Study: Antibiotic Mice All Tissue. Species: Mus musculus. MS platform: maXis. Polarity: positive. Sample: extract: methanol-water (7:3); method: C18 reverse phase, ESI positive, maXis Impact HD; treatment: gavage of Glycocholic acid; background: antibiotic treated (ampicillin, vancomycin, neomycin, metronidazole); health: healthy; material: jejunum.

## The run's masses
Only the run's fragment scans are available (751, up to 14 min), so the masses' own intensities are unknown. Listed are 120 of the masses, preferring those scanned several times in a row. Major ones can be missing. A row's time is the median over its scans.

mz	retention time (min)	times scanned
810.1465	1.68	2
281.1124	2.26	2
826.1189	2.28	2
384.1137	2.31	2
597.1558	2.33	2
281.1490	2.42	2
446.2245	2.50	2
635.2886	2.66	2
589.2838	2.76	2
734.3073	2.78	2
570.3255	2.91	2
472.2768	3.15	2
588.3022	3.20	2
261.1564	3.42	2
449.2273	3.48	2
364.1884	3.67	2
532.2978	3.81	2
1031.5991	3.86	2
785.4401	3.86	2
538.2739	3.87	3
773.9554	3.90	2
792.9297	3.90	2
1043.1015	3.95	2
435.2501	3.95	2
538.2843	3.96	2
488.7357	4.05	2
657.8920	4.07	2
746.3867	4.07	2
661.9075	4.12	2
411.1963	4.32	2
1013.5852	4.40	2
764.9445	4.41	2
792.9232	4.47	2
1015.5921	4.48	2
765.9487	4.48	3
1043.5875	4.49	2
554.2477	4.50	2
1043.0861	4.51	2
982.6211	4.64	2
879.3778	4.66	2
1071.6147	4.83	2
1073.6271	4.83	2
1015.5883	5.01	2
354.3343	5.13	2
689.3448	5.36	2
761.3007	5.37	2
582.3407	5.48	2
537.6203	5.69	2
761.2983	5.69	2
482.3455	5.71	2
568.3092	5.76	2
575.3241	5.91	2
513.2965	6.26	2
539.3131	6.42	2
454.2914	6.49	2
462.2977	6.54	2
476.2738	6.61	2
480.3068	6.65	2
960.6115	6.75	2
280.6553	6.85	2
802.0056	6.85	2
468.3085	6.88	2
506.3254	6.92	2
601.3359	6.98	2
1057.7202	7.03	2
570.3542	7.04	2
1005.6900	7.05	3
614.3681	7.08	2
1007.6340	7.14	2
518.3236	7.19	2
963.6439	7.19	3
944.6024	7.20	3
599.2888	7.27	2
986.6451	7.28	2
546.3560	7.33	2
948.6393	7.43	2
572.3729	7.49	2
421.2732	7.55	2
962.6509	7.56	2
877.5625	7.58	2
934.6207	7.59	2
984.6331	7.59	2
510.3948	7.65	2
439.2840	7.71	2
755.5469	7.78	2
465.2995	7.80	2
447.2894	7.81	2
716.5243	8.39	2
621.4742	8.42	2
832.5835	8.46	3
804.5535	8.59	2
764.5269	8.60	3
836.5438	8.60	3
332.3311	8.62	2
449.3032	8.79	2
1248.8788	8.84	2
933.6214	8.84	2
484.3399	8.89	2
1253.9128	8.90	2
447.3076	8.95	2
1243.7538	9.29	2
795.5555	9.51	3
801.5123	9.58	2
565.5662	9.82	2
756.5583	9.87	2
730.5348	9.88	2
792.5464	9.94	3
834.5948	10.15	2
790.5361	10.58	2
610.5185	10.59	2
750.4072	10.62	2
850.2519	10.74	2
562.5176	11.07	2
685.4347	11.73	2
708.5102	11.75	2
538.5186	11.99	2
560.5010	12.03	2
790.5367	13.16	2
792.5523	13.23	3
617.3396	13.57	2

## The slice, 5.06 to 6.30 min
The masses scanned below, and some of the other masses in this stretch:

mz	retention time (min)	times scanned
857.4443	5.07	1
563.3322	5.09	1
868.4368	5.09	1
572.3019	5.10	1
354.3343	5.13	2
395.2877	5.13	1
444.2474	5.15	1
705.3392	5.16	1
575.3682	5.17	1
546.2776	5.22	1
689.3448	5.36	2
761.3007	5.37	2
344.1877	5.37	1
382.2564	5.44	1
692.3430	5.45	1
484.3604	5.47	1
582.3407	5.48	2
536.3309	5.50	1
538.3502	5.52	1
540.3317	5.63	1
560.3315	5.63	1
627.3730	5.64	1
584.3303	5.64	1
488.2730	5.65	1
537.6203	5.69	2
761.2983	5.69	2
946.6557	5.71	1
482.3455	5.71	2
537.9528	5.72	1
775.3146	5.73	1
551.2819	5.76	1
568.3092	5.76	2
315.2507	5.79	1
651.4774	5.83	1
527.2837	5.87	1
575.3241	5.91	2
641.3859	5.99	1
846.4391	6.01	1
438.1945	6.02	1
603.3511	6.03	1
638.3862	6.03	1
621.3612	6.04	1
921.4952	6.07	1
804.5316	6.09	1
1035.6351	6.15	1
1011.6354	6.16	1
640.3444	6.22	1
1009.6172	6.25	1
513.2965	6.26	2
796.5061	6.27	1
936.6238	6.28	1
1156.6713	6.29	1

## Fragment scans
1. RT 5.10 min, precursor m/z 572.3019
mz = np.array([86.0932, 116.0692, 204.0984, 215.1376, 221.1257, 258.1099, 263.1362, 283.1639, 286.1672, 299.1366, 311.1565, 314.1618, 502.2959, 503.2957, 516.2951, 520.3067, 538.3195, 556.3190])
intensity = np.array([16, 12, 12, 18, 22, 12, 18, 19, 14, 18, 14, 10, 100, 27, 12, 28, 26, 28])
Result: Small ions: 116.0692 C5H10NO2+. Formula: undetermined. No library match.

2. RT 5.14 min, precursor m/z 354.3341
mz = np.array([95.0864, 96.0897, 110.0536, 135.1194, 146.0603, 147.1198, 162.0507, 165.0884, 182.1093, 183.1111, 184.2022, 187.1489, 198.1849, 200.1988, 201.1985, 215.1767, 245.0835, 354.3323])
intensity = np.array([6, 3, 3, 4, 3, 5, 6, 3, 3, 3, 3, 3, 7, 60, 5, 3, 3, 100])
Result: Ion formula probably C22H44NO2+. A better scan would help confirm this.
Annotated peaks:
95.0864 = C7H11+
187.1489 = C14H19+
198.1849 = C12H24NO+
200.1988 = C12H26NO+
354.3323 = C22H44NO2+ (precursor)

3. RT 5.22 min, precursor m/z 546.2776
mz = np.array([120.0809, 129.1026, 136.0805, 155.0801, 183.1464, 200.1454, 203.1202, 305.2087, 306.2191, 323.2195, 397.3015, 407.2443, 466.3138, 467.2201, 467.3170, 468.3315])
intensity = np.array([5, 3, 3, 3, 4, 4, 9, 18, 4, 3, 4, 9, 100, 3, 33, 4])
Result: C26H44NO9S+; most likely C26H43NO9S as [M+H]+. No structure assigned. A better scan would help confirm this.
Annotated peaks:
120.0809 = C8H10N+
305.2087 = C19H29O3+
466.3138 = C26H44NO6+ (loss of SO3)
Ranked candidates for C26H43NO9S [M+H]+:
C[N+](C)(C)CC(CC(=O)[O-])OC(=O)CCCCCCCCCCCCc1cc(O)cc(OS(=O)(=O)O)c1 (in silico), p=18%
none of these, p=82%

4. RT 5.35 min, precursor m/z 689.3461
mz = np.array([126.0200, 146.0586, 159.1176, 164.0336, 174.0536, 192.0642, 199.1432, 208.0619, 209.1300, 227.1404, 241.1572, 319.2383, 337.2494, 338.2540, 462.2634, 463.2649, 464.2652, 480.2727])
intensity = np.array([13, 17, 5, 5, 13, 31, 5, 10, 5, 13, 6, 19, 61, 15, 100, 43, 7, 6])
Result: Ion formula probably C36H53N2O9S+.
Annotated peaks:
146.0586 = C9H8NO+
159.1176 = C12H15+
164.0336 = C8H6NO3+
174.0536 = C10H8NO2+
192.0642 = C10H10NO3+
199.1432 = C10H19N2O2+
Ranked candidates for C36H52N2O9S [M+H]+:
CC(CCC(=O)NCCS(=O)(=O)O)C1CCC2C3C(O)CC4CC(OC(=O)CC5C(=O)Nc6ccccc65)CCC4(C)C3CC(O)C12C (in silico), p=16%
none of these, p=84%

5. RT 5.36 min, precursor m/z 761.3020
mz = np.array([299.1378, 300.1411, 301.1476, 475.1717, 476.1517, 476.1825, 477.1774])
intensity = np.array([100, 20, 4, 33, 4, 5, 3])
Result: Ion formula probably C39H45N4O12+.

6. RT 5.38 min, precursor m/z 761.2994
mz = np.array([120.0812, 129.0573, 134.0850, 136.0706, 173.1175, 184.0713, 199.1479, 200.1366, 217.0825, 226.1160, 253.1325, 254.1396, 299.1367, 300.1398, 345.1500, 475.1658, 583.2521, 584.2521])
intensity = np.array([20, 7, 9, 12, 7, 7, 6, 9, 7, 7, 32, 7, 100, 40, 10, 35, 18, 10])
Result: C39H45N4O12+; most likely C39H44N4O12 as [M+H]+. No structure assigned. Class: Tetrapyrroles and derivatives. A better scan would help confirm this.
Annotated peaks:
120.0812 = C8H10N+
136.0706 = C3H10N3O3+
173.1175 = C9H17O3+
184.0713 = C7H10N3O3+
199.1479 = C15H19+
217.0825 = C8H13N2O5+
253.1325 = C16H17N2O+
254.1396 = C13H20NO4+
Ranked candidates for C39H44N4O12 [M+H]+:
Bilirubin glucuronide, C=CC1=C(C)C(=Cc2[nH]c(Cc3[nH]c(C=C4NC(=O)C(C)=C4C=C)c(C)c3CCC(=O)O)c(CCC(=O)OC3OC(C(=O)O)C(O)C(O)C3O)c2C)NC1=O, p=11%
mono(glucosyluronic acid)bilirubin, C=CC1=C(C)C(=Cc2[nH]c(Cc3[nH]c(C=C4NC(=O)C(C)=C4C=C)c(C)c3CCC(=O)OC3OC(C(=O)O)C(O)C(O)C3O)c(CCC(=O)O)c2C)NC1=O, p=11%
C=CC1=C(C)C(=Cc2[nH]c(Cc3[nH]c(C=C4NC(=O)C(C)=C4C=C)c(C)c3CCC(=O)O)c(CCC(=O)OC3C(O)OC(C(=O)O)C(O)C3O)c2C)NC1=O, p=3%
none of these, p=75%

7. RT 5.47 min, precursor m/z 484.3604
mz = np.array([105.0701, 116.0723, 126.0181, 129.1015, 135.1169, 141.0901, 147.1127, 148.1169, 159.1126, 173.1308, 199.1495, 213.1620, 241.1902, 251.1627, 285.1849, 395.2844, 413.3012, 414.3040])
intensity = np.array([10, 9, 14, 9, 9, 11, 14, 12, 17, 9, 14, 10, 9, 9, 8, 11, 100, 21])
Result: Ion formula probably C27H50NO6+. Class: Steroids and steroid derivatives.
Annotated peaks:
105.0701 = C8H9+
135.1169 = C10H15+
141.0901 = C8H13O2+
173.1308 = C13H17+
199.1495 = C15H19+
213.1620 = C16H21+
251.1627 = C15H23O3+
413.3012 = C27H41O3+
Ranked candidates for C27H46O6 [M+NH4]+:
CC(CC(O)CC(C)C1CCC2C3C(O)CC4CC(O)CCC4(C)C3CC(O)C12C)C(=O)O, p=7%
CCC1C(O)C2C(CC(O)C3(C)C(C(C)CC(CO)C(=O)O)CCC23)C2(C)CCC(O)CC12, p=5%
CC(CCCC(CO)C(=O)O)C1CCC2C3C(O)CC4CC(O)CCC4(C)C3CC(O)C12C, p=3%
none of these, p=85%

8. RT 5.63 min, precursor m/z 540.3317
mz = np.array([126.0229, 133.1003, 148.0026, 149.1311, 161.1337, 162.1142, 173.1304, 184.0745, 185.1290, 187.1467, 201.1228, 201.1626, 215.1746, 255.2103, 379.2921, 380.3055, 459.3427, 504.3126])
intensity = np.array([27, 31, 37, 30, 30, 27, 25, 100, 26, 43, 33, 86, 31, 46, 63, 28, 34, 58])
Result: Mass differences fit 2 H2O to 504.3126. Formula: undetermined. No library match.

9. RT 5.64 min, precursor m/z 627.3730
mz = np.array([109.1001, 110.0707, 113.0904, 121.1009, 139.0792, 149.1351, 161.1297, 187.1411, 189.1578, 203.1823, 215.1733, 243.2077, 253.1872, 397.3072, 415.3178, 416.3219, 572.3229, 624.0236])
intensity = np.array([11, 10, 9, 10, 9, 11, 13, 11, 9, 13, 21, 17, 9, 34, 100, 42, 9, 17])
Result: Ion formula C33H55O11+; adduct and structure open.
Annotated peaks:
109.1001 = C8H13+
121.1009 = C9H13+
243.2077 = C18H27+
397.3072 = C27H41O2+
415.3178 = C27H43O3+

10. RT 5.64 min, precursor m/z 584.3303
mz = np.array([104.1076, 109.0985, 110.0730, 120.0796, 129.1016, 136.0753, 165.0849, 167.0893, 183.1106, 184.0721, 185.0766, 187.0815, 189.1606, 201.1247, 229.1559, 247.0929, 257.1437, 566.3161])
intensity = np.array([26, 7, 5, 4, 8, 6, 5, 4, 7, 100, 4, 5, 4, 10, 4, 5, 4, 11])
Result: A weak lead: PC 22:5, C30H50NO8P, [M+H]+. A better scan would help confirm this.
Annotated peaks:
104.1076 = C5H14NO+
120.0796 = C8H10N+
136.0753 = C8H10NO+
184.0721 = C5H15NO4P+
247.0929 = C7H20O7P+

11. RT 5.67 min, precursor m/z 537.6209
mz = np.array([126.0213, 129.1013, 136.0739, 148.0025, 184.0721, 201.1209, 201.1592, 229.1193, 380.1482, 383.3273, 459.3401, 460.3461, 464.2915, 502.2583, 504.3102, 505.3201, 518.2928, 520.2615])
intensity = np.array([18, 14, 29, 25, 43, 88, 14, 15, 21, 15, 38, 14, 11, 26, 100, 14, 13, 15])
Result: Formula: undetermined. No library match.

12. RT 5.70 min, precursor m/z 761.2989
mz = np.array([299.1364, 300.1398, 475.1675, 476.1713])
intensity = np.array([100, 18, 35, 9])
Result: Tentatively Bilirubin glucuronide, C=CC1=C(C)C(=Cc2[nH]c(Cc3[nH]c(C=C4NC(=O)C(C)=C4C=C)c(C)c3CCC(=O)O)c(CCC(=O)OC3OC(C(=O)O)C(O)C(O)C3O)c2C)NC1=O or a related isomer (C39H44N4O12, [M+H]+).
Ranked candidates for C39H44N4O12 [M+H]+:
Bilirubin glucuronide, C=CC1=C(C)C(=Cc2[nH]c(Cc3[nH]c(C=C4NC(=O)C(C)=C4C=C)c(C)c3CCC(=O)O)c(CCC(=O)OC3OC(C(=O)O)C(O)C(O)C3O)c2C)NC1=O, p=23%
mono(glucosyluronic acid)bilirubin, C=CC1=C(C)C(=Cc2[nH]c(Cc3[nH]c(C=C4NC(=O)C(C)=C4C=C)c(C)c3CCC(=O)OC3OC(C(=O)O)C(O)C(O)C3O)c(CCC(=O)O)c2C)NC1=O, p=21%
C=CC1=C(C)C(=Cc2[nH]c(Cc3[nH]c(C=C4NC(=O)C(C)=C4C=C)c(C)c3CCC(=O)O)c(CCC(=O)OC3C(O)C(O)OC(C(=O)O)C3O)c2C)NC1=O, p=3%
C=CC1=C(C)C(=Cc2[nH]c(Cc3[nH]c(C=C4NC(=O)C(C)=C4C=C)c(C)c3CCC(=O)O)c(CCC(=O)OC3C(O)OC(C(=O)O)C(O)C3O)c2C)NC1=O, p=3%
none of these, p=50%

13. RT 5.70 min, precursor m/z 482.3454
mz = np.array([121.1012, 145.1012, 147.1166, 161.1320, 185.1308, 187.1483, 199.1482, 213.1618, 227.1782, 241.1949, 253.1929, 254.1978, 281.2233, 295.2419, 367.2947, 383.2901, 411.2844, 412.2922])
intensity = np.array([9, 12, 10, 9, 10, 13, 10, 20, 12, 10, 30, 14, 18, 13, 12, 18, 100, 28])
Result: C27H48NO6+; most likely C27H44O6 as [M+NH4]+. No structure assigned. Class: Steroids and steroid derivatives.
Annotated peaks:
121.1012 = C9H13+
145.1012 = C11H13+
147.1166 = C11H15+
161.1320 = C12H17+
185.1308 = C14H17+
187.1483 = C14H19+
199.1482 = C15H19+
213.1618 = C16H21+
227.1782 = C17H23+
241.1949 = C18H25+
253.1929 = C19H25+
383.2901 = C26H39O2+
411.2844 = C27H39O3+

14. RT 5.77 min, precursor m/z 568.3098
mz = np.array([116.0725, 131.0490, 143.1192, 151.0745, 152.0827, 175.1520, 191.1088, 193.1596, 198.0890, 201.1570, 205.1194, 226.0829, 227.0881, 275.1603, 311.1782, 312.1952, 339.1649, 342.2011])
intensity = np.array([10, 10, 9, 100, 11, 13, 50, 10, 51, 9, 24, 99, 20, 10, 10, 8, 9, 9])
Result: C29H46NO10+; most likely C29H42O10 as [M+NH4]+. No structure assigned. A better scan would help confirm this.
Annotated peaks:
131.0490 = C9H7O+
151.0745 = C9H11O2+
191.1088 = C12H15O2+
193.1596 = C13H21O+
311.1782 = C24H23+
312.1952 = C20H26NO2+
339.1649 = C14H27O9+

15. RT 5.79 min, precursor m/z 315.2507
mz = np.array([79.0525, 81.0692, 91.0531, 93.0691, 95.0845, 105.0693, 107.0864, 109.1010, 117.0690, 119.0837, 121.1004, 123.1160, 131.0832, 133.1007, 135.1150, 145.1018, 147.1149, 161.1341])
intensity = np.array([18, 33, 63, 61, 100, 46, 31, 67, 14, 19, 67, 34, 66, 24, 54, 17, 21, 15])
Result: C18H35O4+; most likely C18H34O4 as [M+H]+. No structure assigned.
Annotated peaks:
79.0525 = C6H7+
81.0692 = C6H9+
91.0531 = C7H7+
93.0691 = C7H9+
95.0845 = C7H11+
105.0693 = C8H9+
107.0864 = C8H11+
109.1010 = C8H13+
117.0690 = C9H9+
119.0837 = C9H11+
121.1004 = C9H13+
123.1160 = C9H15+
133.1007 = C10H13+
135.1150 = C10H15+
145.1018 = C11H13+
147.1149 = C11H15+
161.1341 = C12H17+

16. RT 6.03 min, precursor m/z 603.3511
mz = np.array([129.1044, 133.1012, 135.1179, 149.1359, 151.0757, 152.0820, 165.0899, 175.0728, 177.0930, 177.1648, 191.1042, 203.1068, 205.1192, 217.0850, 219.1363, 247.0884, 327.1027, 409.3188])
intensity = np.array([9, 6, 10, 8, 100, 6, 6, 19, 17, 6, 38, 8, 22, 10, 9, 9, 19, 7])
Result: Ion formula probably C34H51O9+.
Annotated peaks:
133.1012 = C10H13+
135.1179 = C10H15+
151.0757 = C9H11O2+
165.0899 = C10H13O2+
177.0930 = C11H13O2+
177.1648 = C13H21+
191.1042 = C12H15O2+
203.1068 = C13H15O2+
217.0850 = C13H13O3+
219.1363 = C14H19O2+
327.1027 = C22H15O3+

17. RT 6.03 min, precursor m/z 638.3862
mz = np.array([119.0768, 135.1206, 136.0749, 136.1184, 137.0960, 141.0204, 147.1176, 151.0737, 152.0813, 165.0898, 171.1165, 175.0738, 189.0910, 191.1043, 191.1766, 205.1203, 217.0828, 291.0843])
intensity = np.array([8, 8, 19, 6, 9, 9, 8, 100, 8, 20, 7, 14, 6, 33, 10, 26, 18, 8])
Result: Ion formula probably C34H56NO10+. Another ion of the same compound would help confirm this.
Annotated peaks:
137.0960 = C9H13O+
147.1176 = C11H15+
151.0737 = C9H11O2+
165.0898 = C10H13O2+
171.1165 = C13H15+
175.0738 = C11H11O2+
189.0910 = C12H13O2+
191.1043 = C12H15O2+
205.1203 = C13H17O2+
291.0843 = C15H15O6+

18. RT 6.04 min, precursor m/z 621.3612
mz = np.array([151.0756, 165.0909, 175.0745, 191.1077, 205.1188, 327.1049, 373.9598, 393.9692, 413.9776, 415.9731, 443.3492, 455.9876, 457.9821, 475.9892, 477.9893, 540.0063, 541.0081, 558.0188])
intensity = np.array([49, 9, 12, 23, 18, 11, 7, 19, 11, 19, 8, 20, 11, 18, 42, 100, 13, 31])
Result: C34H53O10+; most likely C34H52O10 as [M+H]+. No structure assigned. Some main peaks are unassigned, so the spectrum may be mixed.

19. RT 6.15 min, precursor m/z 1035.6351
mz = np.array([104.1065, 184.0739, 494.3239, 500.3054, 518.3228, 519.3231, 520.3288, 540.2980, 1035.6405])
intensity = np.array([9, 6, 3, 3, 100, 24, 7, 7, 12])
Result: Ion formula probably C52H97N2O14P2+. Class: Glycerophospholipids.
Annotated peaks:
104.1065 = C5H14NO+
1035.6405 = C52H97N2O14P2+ (precursor)

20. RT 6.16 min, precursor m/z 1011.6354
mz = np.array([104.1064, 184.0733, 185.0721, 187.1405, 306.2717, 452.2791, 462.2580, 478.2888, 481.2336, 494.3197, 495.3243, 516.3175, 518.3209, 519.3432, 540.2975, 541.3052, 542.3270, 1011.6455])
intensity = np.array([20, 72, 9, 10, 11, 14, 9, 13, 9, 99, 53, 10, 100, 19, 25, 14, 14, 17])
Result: A weak lead: LPC 17:2, C25H48NO7P, [2M+H]+. Another ion of the same compound would help confirm this.
Annotated peaks:
104.1064 = C5H14NO+
184.0733 = C5H15NO4P+
1011.6455 = C50H97N2O14P2+ (precursor)

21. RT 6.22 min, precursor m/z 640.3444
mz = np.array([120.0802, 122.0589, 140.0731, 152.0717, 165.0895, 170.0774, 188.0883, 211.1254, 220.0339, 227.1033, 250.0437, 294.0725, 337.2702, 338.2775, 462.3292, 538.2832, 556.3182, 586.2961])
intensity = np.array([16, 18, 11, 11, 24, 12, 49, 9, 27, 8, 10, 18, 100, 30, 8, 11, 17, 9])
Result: Ion formula probably C29H55NO12P+.
Annotated peaks:
120.0802 = C8H10N+
122.0589 = C7H8NO+
152.0717 = C8H10NO2+
165.0895 = C10H13O2+
227.1033 = C8H20O5P+
337.2702 = C21H37O3+
462.3292 = C24H49NO5P+
556.3182 = C25H51NO10P+ (loss of C4H4O2)
586.2961 = C25H49NO12P+ (loss of C4H6)
Ranked candidates for C29H54NO12P [M+H]+:
Hexosyl LPE 18:2, CCCCCC=CCC=CCCCCCCCC(=O)OC(CO)COP(=O)(O)OCCNC1OC(CO)C(O)C(O)C1O, p=24%
CCCCCC=CCC=CCCCCCCCC(=O)OC(CO)COP(=O)(O)OCCNCC1(O)OCC(O)C(O)C1O, p=17%
CCCCCC=CCC=CCCCCCCCC(=O)OCC(O)COP(=O)(O)OCCNCC1(O)OCC(O)C(O)C1O, p=10%
none of these, p=49%

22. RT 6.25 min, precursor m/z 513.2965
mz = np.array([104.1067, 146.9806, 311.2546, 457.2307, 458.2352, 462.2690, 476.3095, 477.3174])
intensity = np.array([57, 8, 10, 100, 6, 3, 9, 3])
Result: Mass differences fit C4H8 to 457.2307. Small ions: 104.1067 C5H14NO+. Possible markers: 104.1067 (choline). Formula: undetermined. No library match.

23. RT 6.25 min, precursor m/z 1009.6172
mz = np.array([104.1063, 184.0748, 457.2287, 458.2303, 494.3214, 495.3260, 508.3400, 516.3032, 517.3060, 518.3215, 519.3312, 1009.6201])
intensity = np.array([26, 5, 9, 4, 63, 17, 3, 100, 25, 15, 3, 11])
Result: Ion formula probably C48H96N2NaO14P2+.
Annotated peaks:
104.1063 = C5H14NO+
1009.6201 = C48H96N2NaO14P2+ (precursor)

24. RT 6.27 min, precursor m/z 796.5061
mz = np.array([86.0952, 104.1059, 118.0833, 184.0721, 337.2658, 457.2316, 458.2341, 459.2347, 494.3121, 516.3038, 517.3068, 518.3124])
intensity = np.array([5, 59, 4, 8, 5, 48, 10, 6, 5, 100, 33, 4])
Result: Small ions: 104.1059 C5H14NO+, 86.0952 C5H12N+. Possible markers: 104.1059 (choline). Formula: undetermined. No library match.

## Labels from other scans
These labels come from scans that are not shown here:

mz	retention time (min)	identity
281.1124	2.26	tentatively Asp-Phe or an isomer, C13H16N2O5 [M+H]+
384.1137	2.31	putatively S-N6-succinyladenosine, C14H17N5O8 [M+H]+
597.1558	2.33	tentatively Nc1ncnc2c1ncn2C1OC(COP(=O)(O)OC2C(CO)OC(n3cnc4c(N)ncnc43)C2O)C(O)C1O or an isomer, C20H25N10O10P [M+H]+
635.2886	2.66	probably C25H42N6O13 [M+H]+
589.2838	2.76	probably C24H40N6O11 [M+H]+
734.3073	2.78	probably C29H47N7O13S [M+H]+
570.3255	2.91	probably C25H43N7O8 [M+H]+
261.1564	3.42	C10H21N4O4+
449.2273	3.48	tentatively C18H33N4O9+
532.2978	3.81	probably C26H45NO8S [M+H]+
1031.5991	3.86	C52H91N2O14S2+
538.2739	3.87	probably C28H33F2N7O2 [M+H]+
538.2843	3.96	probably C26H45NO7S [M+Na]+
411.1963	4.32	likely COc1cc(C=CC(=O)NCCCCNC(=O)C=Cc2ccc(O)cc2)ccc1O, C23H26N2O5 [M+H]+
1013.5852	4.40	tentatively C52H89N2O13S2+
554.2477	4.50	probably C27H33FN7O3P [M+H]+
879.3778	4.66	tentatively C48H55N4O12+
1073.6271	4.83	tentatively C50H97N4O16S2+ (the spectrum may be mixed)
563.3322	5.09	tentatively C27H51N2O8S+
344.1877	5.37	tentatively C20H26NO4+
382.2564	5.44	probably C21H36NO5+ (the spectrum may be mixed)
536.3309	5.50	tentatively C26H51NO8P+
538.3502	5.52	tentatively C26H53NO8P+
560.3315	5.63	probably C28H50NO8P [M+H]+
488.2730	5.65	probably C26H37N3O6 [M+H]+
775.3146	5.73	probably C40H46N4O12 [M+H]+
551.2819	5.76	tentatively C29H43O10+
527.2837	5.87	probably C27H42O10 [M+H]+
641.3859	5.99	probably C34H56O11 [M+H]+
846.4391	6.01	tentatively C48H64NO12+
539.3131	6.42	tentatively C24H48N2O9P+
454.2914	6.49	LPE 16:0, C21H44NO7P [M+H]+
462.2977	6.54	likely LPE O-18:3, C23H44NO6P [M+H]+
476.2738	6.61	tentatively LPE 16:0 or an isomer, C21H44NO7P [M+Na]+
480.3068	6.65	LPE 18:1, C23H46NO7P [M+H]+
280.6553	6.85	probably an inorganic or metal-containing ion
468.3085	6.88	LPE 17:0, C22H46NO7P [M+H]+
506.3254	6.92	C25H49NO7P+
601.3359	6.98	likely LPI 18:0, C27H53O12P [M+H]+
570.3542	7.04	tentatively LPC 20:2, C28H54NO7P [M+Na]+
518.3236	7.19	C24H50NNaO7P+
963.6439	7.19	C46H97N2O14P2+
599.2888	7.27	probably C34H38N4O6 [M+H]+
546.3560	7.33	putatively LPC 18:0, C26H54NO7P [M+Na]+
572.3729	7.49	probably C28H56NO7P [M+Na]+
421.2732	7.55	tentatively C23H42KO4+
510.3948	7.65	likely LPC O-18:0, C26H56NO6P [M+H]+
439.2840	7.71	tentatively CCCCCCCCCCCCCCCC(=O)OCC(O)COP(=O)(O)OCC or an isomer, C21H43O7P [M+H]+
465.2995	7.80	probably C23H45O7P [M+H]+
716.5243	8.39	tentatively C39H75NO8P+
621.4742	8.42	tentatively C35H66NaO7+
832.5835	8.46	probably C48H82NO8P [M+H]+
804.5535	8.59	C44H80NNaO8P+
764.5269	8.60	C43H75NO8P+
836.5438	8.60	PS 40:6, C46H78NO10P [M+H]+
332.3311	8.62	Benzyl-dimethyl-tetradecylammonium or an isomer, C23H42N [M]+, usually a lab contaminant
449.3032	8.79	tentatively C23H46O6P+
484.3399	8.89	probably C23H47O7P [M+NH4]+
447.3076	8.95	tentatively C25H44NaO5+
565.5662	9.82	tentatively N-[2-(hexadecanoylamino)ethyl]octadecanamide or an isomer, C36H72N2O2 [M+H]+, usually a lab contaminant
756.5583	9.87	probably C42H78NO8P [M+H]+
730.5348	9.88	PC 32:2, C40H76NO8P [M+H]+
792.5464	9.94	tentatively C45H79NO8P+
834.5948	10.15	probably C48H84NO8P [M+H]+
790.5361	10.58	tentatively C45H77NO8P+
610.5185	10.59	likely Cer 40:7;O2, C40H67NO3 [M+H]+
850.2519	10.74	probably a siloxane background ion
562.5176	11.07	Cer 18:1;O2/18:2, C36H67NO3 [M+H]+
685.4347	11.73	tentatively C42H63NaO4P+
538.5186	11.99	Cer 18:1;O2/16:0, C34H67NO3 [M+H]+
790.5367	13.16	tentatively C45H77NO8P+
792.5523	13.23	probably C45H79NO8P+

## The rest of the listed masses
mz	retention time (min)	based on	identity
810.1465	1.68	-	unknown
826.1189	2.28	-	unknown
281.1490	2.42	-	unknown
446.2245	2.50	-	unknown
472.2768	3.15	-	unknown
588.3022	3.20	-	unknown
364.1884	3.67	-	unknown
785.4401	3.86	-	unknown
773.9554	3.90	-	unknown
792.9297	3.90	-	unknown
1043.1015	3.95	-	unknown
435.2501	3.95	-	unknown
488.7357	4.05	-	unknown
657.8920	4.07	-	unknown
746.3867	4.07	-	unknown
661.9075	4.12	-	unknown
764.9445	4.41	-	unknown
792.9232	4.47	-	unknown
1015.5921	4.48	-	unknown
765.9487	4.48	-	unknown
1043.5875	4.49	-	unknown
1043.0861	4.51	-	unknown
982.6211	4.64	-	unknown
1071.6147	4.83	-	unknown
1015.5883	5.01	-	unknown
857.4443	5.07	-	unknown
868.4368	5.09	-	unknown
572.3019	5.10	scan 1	unknown
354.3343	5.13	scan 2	tentatively C22H44NO2+
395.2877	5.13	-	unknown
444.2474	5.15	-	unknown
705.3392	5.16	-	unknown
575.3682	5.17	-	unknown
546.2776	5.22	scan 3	probably C26H43NO9S [M+H]+
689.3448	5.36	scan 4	tentatively C36H53N2O9S+
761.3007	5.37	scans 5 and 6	probably C39H44N4O12 [M+H]+
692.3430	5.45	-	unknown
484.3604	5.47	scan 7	tentatively C27H50NO6+
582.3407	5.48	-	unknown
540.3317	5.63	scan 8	unknown
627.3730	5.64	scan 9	C33H55O11+
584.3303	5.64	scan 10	tentatively PC 22:5, C30H50NO8P [M+H]+
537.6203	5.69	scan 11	unknown
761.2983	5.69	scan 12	tentatively Bilirubin glucuronide or an isomer, C39H44N4O12 [M+H]+
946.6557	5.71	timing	probably [2M+NH4]+ of the molecule that gives 482.3455 (C27H44O6)
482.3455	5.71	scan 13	probably C27H44O6 [M+NH4]+
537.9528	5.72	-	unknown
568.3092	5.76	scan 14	probably C29H42O10 [M+NH4]+
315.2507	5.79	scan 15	probably C18H34O4 [M+H]+
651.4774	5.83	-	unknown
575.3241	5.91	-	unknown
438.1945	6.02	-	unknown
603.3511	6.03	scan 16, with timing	probably [M+H-H2O]+ of the molecule that gives 621.3612 (C34H52O10)
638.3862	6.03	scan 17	tentatively C34H56NO10+
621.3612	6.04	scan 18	probably C34H52O10 [M+H]+ (the spectrum may be mixed)
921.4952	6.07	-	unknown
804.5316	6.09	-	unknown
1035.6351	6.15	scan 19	tentatively C52H97N2O14P2+
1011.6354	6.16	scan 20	tentatively LPC 17:2, C25H48NO7P [2M+H]+
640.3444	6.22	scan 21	tentatively C29H55NO12P+
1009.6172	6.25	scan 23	tentatively C48H96N2NaO14P2+
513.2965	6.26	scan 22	unknown
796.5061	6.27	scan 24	unknown
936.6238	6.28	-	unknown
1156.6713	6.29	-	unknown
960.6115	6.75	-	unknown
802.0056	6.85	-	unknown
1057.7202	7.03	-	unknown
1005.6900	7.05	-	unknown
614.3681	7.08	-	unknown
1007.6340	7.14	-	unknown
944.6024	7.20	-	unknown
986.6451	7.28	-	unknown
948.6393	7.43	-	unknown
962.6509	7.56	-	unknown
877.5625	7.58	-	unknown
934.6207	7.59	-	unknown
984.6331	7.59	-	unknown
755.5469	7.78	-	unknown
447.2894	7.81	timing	probably [M+H-H2O]+ of the molecule that gives 465.2995 (C23H45O7P)
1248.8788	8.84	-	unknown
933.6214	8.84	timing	probably [2M+H]+ of the molecule that gives 484.3399 (C23H47O7P)
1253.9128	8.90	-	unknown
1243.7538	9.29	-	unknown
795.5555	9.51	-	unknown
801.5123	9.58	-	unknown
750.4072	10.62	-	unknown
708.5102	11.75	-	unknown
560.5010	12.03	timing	probably [M+Na]+ of the molecule that gives 538.5186 (Cer 18:1;O2/16:0)
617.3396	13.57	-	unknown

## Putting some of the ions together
- At 5.71 min, 2 masses probably come from one molecule, C27H44O6: 482.3455 [M+NH4]+ and 946.6557 [2M+NH4]+.
- At 6.04 min, 2 masses probably come from one molecule, C34H52O10: 621.3612 [M+H]+ and 603.3511 [M+H-H2O]+.
- At 7.80 min, 2 masses probably come from one molecule, C23H45O7P: 465.2995 [M+H]+ and 447.2894 [M+H-H2O]+.
- At 8.89 min, 2 masses probably come from one molecule, C23H47O7P: 484.3399 [M+NH4]+ and 933.6214 [2M+H]+.
- At 11.99 min, 2 masses probably come from one molecule, Cer 18:1;O2/16:0 (C34H67NO3): 538.5186 [M+H]+ and 560.5010 [M+Na]+.